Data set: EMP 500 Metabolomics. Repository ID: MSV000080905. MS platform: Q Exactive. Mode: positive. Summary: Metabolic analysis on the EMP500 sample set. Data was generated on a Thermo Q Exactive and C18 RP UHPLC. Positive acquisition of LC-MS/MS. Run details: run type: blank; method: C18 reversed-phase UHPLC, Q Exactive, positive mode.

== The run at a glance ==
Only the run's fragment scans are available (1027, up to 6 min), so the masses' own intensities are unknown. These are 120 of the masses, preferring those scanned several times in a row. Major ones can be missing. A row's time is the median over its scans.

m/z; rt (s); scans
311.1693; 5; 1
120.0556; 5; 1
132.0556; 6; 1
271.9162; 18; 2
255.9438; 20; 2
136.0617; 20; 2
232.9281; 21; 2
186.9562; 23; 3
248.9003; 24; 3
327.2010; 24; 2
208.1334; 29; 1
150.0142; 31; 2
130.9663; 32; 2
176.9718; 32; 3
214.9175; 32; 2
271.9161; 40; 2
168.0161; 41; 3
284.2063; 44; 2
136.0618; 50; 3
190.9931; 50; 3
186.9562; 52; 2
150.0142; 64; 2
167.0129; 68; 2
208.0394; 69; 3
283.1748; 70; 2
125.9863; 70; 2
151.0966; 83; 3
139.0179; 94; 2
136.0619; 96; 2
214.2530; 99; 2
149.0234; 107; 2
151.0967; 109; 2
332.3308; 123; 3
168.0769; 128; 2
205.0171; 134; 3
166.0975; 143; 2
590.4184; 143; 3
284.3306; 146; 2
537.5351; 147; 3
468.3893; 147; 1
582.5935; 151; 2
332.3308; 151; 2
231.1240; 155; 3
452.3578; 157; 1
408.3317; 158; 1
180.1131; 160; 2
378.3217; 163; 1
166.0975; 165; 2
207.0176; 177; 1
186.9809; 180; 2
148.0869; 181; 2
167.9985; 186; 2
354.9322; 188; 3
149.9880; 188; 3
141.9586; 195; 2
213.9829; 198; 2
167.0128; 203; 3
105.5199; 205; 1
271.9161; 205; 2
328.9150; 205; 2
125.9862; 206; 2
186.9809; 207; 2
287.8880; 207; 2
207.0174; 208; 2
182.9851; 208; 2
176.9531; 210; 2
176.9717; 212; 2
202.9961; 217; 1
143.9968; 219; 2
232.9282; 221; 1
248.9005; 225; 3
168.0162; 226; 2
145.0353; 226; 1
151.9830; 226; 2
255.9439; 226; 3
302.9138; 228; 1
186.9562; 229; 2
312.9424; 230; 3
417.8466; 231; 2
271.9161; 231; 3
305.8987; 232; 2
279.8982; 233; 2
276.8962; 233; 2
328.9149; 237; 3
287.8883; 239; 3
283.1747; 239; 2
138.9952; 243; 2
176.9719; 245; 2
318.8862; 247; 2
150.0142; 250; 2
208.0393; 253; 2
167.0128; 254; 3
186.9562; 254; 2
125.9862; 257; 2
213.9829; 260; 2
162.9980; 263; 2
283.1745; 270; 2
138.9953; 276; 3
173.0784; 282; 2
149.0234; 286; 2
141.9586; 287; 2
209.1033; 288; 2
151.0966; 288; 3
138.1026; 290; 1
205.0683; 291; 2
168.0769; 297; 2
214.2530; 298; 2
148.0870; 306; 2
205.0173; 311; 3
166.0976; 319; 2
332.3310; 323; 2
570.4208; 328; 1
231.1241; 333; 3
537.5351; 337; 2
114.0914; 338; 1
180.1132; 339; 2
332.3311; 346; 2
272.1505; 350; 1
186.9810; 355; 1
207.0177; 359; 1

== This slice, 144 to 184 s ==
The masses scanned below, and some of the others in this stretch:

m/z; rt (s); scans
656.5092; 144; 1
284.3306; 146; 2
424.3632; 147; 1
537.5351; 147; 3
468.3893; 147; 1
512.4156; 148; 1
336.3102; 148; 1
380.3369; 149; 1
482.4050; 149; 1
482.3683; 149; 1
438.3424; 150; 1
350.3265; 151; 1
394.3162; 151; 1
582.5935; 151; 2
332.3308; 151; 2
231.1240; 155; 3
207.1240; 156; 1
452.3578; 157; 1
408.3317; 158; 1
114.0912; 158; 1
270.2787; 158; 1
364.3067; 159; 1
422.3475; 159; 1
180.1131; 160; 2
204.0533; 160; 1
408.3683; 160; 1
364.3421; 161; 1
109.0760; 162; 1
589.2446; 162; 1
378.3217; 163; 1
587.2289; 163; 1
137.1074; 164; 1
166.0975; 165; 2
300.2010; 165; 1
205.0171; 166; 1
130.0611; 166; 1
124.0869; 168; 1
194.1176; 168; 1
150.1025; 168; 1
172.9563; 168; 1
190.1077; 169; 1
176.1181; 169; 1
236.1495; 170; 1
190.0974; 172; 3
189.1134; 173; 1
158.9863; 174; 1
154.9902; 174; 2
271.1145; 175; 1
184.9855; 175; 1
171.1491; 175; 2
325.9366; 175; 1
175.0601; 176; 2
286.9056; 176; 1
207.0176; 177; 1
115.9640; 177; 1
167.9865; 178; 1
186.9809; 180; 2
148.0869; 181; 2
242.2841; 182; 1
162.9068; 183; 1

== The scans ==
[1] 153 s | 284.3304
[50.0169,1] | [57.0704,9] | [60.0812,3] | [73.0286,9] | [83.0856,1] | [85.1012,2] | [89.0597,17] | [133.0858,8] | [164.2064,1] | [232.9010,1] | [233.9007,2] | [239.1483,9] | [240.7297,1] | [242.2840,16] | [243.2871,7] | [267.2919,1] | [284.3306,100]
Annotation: Tentative composition C19H42N+.

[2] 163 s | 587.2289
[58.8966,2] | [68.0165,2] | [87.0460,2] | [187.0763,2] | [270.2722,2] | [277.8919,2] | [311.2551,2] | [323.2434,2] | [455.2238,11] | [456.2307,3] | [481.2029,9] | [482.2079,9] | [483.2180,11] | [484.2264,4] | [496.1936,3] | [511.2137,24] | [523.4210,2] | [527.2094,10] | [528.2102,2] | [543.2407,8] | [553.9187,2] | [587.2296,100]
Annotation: Likely formula C35H30N4O5 ([M+H]+, ion C35H31N4O5+). Estimated probability 0.72.
Fragment ions: m/z 187.0763 C12H11O2+ | m/z 455.2238 C31H27N4+ | m/z 456.2307 C31H28N4+• | m/z 481.2029 C32H25N4O+ | m/z 482.2079 C29H28N3O4+ | m/z 484.2264 C34H30NO2+ | m/z 511.2137 C33H27N4O2+ (C2H4O3 lost) | m/z 543.2407 C34H31N4O3+ (CO2 lost) | m/z 587.2296 C35H31N4O5+ precursor

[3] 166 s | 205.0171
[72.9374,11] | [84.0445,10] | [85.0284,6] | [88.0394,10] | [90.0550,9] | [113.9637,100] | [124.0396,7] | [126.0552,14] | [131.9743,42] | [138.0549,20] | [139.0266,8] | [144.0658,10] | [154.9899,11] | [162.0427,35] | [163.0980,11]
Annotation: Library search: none. No confident formula. Low-mass fragments fit 85.0284 C4H5O2+.

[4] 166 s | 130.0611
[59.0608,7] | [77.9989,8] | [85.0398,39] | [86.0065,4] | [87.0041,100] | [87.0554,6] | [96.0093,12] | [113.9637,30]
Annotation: Tentative composition C4H8N3O2+. The call may need more than this one scan. Much of the strong signal is not assigned to this ion.

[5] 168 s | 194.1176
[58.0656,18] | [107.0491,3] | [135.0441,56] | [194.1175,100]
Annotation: [M]+ of C11H16NO2; best candidate, uncertain: (4-carboxyphenyl)methyl-trimethylazanium, C[N+](C)(C)Cc1ccc(C(=O)O)cc1. Estimated probability 0.57.
Fragment ions: m/z 58.0656 C3H8N+ | m/z 107.0491 C7H7O+ (C4H9NO lost) | m/z 135.0441 C8H7O2+ (C3H9N lost) | m/z 194.1175 C11H16NO2+ precursor
Chance of each structure for C11H16NO2 [M]+: (4-carboxyphenyl)methyl-trimethylazanium, C[N+](C)(C)Cc1ccc(C(=O)O)cc1 57% | (3-carboxyphenyl)methyl-trimethylazanium, C[N+](C)(C)Cc1cccc(C(=O)O)c1 6% | other 37%

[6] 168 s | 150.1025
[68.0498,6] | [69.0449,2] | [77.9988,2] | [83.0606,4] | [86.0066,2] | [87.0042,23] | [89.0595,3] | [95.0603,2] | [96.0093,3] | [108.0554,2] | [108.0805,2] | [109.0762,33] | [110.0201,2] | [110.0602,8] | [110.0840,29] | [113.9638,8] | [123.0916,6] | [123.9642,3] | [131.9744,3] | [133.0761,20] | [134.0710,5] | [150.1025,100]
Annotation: Tentative composition C8H12N3+. Estimated probability 0.78.
Fragment ions: m/z 68.0498 C4H6N+ (C4H6N2 lost) | m/z 69.0449 C3H5N2+ (C5H7N lost) | m/z 83.0606 C4H7N2+ (C4H5N lost) | m/z 95.0603 C5H7N2+ (C3H5N lost) | m/z 108.0554 C5H6N3+ (C3H6 lost) | m/z 108.0805 C7H10N+ (CH2N2 lost) | m/z 109.0762 C6H9N2+ (C2H3N lost) | m/z 123.0916 C7H11N2+ (HCN lost) | m/z 133.0761 C8H9N2+ (NH3 lost) | m/z 134.0710 C7H8N3+ (CH4 lost) | m/z 150.1025 C8H12N3+ precursor

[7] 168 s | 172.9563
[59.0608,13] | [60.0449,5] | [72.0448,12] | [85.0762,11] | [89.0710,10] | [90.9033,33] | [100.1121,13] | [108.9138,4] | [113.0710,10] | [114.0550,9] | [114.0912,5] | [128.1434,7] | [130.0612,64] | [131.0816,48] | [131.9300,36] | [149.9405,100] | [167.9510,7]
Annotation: Likely inorganic or metal-containing ion. Estimated probability 0.80.

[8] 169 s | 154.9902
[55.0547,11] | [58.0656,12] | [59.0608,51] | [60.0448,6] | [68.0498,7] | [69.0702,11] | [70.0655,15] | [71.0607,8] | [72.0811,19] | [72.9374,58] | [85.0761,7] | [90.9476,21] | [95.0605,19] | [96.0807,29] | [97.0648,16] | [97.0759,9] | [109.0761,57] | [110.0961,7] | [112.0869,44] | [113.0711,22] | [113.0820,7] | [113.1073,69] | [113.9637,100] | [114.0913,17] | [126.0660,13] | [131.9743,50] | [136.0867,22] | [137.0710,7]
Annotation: Likely iron adduct ion: FeC4H7N2O+. Estimated probability 0.93.

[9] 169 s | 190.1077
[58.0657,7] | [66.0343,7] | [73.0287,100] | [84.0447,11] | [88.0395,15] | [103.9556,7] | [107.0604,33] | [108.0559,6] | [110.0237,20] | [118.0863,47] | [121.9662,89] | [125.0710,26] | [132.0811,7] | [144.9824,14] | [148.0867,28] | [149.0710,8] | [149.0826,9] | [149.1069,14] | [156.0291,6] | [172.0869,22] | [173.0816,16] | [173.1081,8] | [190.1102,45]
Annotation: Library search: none. No confident formula. Losses from the precursor: NH3 to 173.0816. Low-mass fragments fit 149.0826 C7H9N4+, 148.0867 C8H10N3+, 125.0710 C6H9N2O+, 118.0863 C5H12NO2+, 108.0559 C5H6N3+, 107.0604 C6H7N2+, 88.0395 C3H6NO2+, 84.0447 C4H6NO+, 73.0287 C3H5O2+.

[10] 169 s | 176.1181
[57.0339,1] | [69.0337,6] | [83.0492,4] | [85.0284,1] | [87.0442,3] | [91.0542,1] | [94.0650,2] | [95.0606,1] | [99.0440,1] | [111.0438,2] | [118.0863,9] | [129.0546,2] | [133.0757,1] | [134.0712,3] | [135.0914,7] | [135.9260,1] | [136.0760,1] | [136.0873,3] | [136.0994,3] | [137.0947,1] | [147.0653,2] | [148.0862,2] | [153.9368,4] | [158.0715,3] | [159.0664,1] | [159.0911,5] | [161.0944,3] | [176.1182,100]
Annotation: Tentative composition C10H14N3+.

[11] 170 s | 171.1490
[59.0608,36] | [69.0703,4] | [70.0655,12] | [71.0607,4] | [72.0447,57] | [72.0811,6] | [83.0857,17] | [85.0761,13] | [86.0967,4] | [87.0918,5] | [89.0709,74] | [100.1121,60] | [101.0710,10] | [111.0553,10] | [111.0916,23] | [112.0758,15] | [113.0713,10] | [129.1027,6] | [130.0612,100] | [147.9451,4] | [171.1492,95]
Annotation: Likely formula C9H18N2O ([M+H]+, ion C9H19N2O+). Estimated probability 0.87.
Fragment ions: m/z 59.0608 C2H7N2+ | m/z 69.0703 C5H9+ | m/z 70.0655 C4H8N+ | m/z 71.0607 C3H7N2+ | m/z 72.0447 C3H6NO+ (C6H13N lost) | m/z 72.0811 C4H10N+ (C5H9NO lost) | m/z 83.0857 C6H11+ (C3H8N2O lost) | m/z 85.0761 C4H9N2+ (C5H10O lost) | m/z 86.0967 C5H12N+ (C4H7NO lost) | m/z 87.0918 C4H11N2+ (C5H8O lost) | m/z 89.0709 C3H9N2O+ (C6H10 lost) | m/z 100.1121 C6H14N+ (C3H5NO lost) | m/z 101.0710 C4H9N2O+ (C5H10 lost) | m/z 111.0916 C6H11N2+ (C3H8O lost) | m/z 112.0758 C6H10NO+ (C3H9N lost) | m/z 113.0713 C5H9N2O+ (C4H10 lost) | m/z 129.1027 C6H13N2O+ (C3H6 lost) | m/z 171.1492 C9H19N2O+ precursor
Chance of each structure for C9H18N2O [M+H]+: 3-amino-N-cyclohexylpropanamide, NCCC(=O)NC1CCCCC1 20% | 3-amino-N-(1-methylcyclopentyl)propanamide, CC1(NC(=O)CCN)CCCC1 5% | 2-amino-N-cyclohexylpropanamide, CC(N)C(=O)NC1CCCCC1 3% | 3-Cyclohexyl-1,1-dimethylurea, CN(C)C(=O)NC1CCCCC1 3% | other 69%

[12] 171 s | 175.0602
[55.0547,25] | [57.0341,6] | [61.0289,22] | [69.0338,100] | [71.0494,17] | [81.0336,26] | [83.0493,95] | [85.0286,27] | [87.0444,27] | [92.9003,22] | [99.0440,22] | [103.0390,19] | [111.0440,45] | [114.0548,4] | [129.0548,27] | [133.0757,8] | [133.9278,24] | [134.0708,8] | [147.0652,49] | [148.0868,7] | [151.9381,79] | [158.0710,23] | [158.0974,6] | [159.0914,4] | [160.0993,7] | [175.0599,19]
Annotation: Likely formula C7H10O5 ([M+H]+, ion C7H11O5+). Estimated probability 0.72.
Fragment ions: m/z 55.0547 C4H7+ | m/z 57.0341 C3H5O+ | m/z 61.0289 C2H5O2+ | m/z 69.0338 C4H5O+ | m/z 71.0494 C4H7O+ | m/z 81.0336 C5H5O+ (C2H6O4 lost) | m/z 83.0493 C5H7O+ (C2H4O4 lost) | m/z 85.0286 C4H5O2+ (C3H6O3 lost) | m/z 87.0444 C4H7O2+ (C3H4O3 lost) | m/z 99.0440 C5H7O2+ (C2H4O3 lost) | m/z 103.0390 C4H7O3+ (C3H4O2 lost) | m/z 111.0440 C6H7O2+ (CH2O2 + H2O lost) | m/z 129.0548 C6H9O3+ (CH2O2 lost) | m/z 147.0652 C6H11O4+ (CO lost) | m/z 175.0599 C7H11O5+ precursor
Chance of each structure: O=COC1COC2C(O)COC12 as [M+H]+ 41% | [2-(3,4-dihydroxyoxolan-2-yl)-2-hydroxyethyl] formate, O=COCC(O)C1OCC(O)C1O as [M+H-H2O]+ 6% | 3,5,10,11-tetraoxatricyclo[6.2.1.02,6]undecan-7-ol, OC1C2COC(O2)C2OCOC12 as [M+H]+ 6% | other 47%

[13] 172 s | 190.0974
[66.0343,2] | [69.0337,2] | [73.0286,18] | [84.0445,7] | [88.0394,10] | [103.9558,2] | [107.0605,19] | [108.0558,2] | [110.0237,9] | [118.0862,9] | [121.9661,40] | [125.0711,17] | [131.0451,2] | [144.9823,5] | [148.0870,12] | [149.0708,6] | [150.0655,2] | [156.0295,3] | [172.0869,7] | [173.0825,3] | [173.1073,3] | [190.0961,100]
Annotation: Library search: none. No confident formula. Losses from the precursor: H2O to 172.0869, C2H2O to 148.0870. Low-mass fragments fit 172.0869 C10H10N3+, 149.0708 C8H9N2O+, 148.0870 C8H10N3+, 108.0558 C5H6N3+, 107.0605 C6H7N2+, 84.0445 C4H6NO+, 66.0343 C4H4N+. Commonly read as 84.0445 (glutamate or glutamine fragment), though other structures fit.

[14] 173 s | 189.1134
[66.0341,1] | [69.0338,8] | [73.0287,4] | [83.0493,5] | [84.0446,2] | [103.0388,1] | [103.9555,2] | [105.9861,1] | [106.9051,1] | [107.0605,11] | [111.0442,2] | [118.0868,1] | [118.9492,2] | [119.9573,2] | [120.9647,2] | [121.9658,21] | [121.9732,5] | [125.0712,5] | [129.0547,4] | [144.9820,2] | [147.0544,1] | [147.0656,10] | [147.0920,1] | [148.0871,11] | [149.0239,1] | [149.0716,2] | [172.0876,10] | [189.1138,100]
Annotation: The ion is C10H13N4+. Possibly formed in the source.

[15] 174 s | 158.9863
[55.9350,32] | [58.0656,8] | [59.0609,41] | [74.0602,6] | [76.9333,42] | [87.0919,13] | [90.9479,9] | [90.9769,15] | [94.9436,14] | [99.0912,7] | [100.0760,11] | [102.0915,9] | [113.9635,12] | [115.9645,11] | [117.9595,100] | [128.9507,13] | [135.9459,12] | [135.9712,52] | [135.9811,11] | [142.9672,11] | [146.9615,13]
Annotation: Likely inorganic or metal-containing ion. Estimated probability 0.80.

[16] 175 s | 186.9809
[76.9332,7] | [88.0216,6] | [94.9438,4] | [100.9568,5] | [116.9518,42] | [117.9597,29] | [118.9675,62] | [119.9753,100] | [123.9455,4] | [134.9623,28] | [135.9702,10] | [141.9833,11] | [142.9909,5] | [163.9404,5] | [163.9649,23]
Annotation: Likely inorganic or metal-containing ion. Estimated probability 0.80.

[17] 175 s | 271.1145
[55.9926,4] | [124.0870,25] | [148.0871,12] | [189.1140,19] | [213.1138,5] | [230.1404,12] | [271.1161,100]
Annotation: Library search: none. No confident formula.

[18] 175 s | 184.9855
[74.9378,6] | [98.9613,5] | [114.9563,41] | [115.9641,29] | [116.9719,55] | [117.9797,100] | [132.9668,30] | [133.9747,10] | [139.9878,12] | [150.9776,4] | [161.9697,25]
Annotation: Likely inorganic or metal-containing ion. Estimated probability 0.80.

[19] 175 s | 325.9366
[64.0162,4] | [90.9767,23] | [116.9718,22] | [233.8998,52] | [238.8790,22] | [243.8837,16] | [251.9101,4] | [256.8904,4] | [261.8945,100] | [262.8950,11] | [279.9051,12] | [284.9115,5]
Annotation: Likely inorganic or metal-containing ion. Estimated probability 0.80.

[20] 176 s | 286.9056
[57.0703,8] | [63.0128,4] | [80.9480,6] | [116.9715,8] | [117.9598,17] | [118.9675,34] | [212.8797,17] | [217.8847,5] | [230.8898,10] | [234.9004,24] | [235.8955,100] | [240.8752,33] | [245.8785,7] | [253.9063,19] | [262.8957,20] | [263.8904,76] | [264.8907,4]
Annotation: Likely inorganic or metal-containing ion. Estimated probability 0.80.

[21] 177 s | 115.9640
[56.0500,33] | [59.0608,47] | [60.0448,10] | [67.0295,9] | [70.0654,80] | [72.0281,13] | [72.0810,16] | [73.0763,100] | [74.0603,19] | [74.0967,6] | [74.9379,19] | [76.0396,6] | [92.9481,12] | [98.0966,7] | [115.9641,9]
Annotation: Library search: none. No confident formula.

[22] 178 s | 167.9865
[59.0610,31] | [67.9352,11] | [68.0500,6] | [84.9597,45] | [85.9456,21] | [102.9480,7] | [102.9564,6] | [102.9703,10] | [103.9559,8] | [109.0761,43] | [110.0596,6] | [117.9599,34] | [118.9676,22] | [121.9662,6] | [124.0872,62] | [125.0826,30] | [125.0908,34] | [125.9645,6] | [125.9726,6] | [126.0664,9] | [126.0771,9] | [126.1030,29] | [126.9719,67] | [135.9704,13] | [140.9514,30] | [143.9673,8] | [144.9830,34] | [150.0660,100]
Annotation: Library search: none. No confident formula.

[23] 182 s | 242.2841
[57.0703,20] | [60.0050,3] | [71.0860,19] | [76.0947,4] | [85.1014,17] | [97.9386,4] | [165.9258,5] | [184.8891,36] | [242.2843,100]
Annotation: The ion is C16H36N+. Estimated probability 1.00.
Fragment ions: m/z 57.0703 C4H9+ | m/z 71.0860 C5H11+ | m/z 85.1014 C6H13+ | m/z 242.2843 C16H36N+ precursor

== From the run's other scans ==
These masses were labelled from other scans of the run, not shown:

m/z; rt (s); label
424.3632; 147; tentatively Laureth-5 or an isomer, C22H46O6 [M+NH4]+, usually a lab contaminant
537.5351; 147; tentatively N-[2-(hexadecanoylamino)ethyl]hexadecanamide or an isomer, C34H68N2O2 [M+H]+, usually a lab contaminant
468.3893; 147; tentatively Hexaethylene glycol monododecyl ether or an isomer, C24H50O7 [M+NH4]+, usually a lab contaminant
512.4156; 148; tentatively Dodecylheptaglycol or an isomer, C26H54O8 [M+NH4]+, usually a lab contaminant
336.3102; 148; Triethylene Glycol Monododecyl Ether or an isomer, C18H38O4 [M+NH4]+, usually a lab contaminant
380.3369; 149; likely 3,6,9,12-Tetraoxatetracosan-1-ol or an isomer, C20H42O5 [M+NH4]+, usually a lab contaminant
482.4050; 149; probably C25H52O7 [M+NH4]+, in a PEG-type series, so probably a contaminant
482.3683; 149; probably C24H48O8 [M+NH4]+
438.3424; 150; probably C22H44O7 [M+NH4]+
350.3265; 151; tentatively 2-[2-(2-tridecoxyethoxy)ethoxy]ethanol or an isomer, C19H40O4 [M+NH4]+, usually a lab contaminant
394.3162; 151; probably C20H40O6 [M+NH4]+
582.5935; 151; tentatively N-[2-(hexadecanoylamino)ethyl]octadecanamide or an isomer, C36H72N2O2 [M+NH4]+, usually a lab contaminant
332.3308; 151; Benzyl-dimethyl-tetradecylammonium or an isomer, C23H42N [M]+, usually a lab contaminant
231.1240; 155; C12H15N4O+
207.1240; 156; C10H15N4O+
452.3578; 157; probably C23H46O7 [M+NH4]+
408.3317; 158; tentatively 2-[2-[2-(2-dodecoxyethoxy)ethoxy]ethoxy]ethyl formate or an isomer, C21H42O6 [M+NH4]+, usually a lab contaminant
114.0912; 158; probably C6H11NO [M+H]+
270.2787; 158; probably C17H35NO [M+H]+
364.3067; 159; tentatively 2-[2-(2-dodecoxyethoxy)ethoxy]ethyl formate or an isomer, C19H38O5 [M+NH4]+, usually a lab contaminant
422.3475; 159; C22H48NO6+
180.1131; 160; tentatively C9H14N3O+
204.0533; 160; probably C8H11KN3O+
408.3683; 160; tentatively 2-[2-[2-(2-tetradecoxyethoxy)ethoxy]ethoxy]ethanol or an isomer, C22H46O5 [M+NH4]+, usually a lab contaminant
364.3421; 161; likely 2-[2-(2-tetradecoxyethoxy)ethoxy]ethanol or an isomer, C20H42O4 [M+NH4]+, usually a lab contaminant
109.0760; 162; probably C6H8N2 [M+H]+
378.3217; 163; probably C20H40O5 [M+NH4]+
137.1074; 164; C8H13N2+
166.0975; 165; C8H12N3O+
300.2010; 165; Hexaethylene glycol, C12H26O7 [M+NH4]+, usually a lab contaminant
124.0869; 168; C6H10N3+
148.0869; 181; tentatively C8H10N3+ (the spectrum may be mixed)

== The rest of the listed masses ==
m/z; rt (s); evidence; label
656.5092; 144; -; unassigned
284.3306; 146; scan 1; tentatively C19H42N+
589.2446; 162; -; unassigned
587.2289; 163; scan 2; probably C35H30N4O5 [M+H]+
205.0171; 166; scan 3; unassigned
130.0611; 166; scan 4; tentatively C4H8N3O2+ (the spectrum may be mixed)
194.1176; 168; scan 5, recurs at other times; tentatively (4-carboxyphenyl)methyl-trimethylazanium, C11H16NO2 [M]+, usually a lab contaminant (perhaps background, or a peak's tail)
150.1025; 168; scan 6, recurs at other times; tentatively C8H12N3+ (perhaps background, or a peak's tail)
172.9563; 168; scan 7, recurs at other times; probably an inorganic or metal-containing ion (perhaps background, or a peak's tail)
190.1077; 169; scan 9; unassigned
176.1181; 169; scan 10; tentatively C10H14N3+
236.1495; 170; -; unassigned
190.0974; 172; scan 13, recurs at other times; unassigned (perhaps background, or a peak's tail)
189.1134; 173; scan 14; probably C10H13N4+
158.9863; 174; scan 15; probably an inorganic or metal-containing ion
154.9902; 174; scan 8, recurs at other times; probably an iron adduct ion (perhaps background, or a peak's tail)
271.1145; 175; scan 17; unassigned
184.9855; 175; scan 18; probably an inorganic or metal-containing ion
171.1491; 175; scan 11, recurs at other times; probably C9H18N2O [M+H]+ (perhaps background, or a peak's tail)
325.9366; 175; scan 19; probably an inorganic or metal-containing ion
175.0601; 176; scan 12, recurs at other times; probably C7H10O5 [M+H]+ (perhaps background, or a peak's tail)
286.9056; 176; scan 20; probably an inorganic or metal-containing ion
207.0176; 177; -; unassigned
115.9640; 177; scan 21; unassigned
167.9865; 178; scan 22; unassigned
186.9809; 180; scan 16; probably an inorganic or metal-containing ion
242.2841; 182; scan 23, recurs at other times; C16H36N+ (perhaps background, or a peak's tail)
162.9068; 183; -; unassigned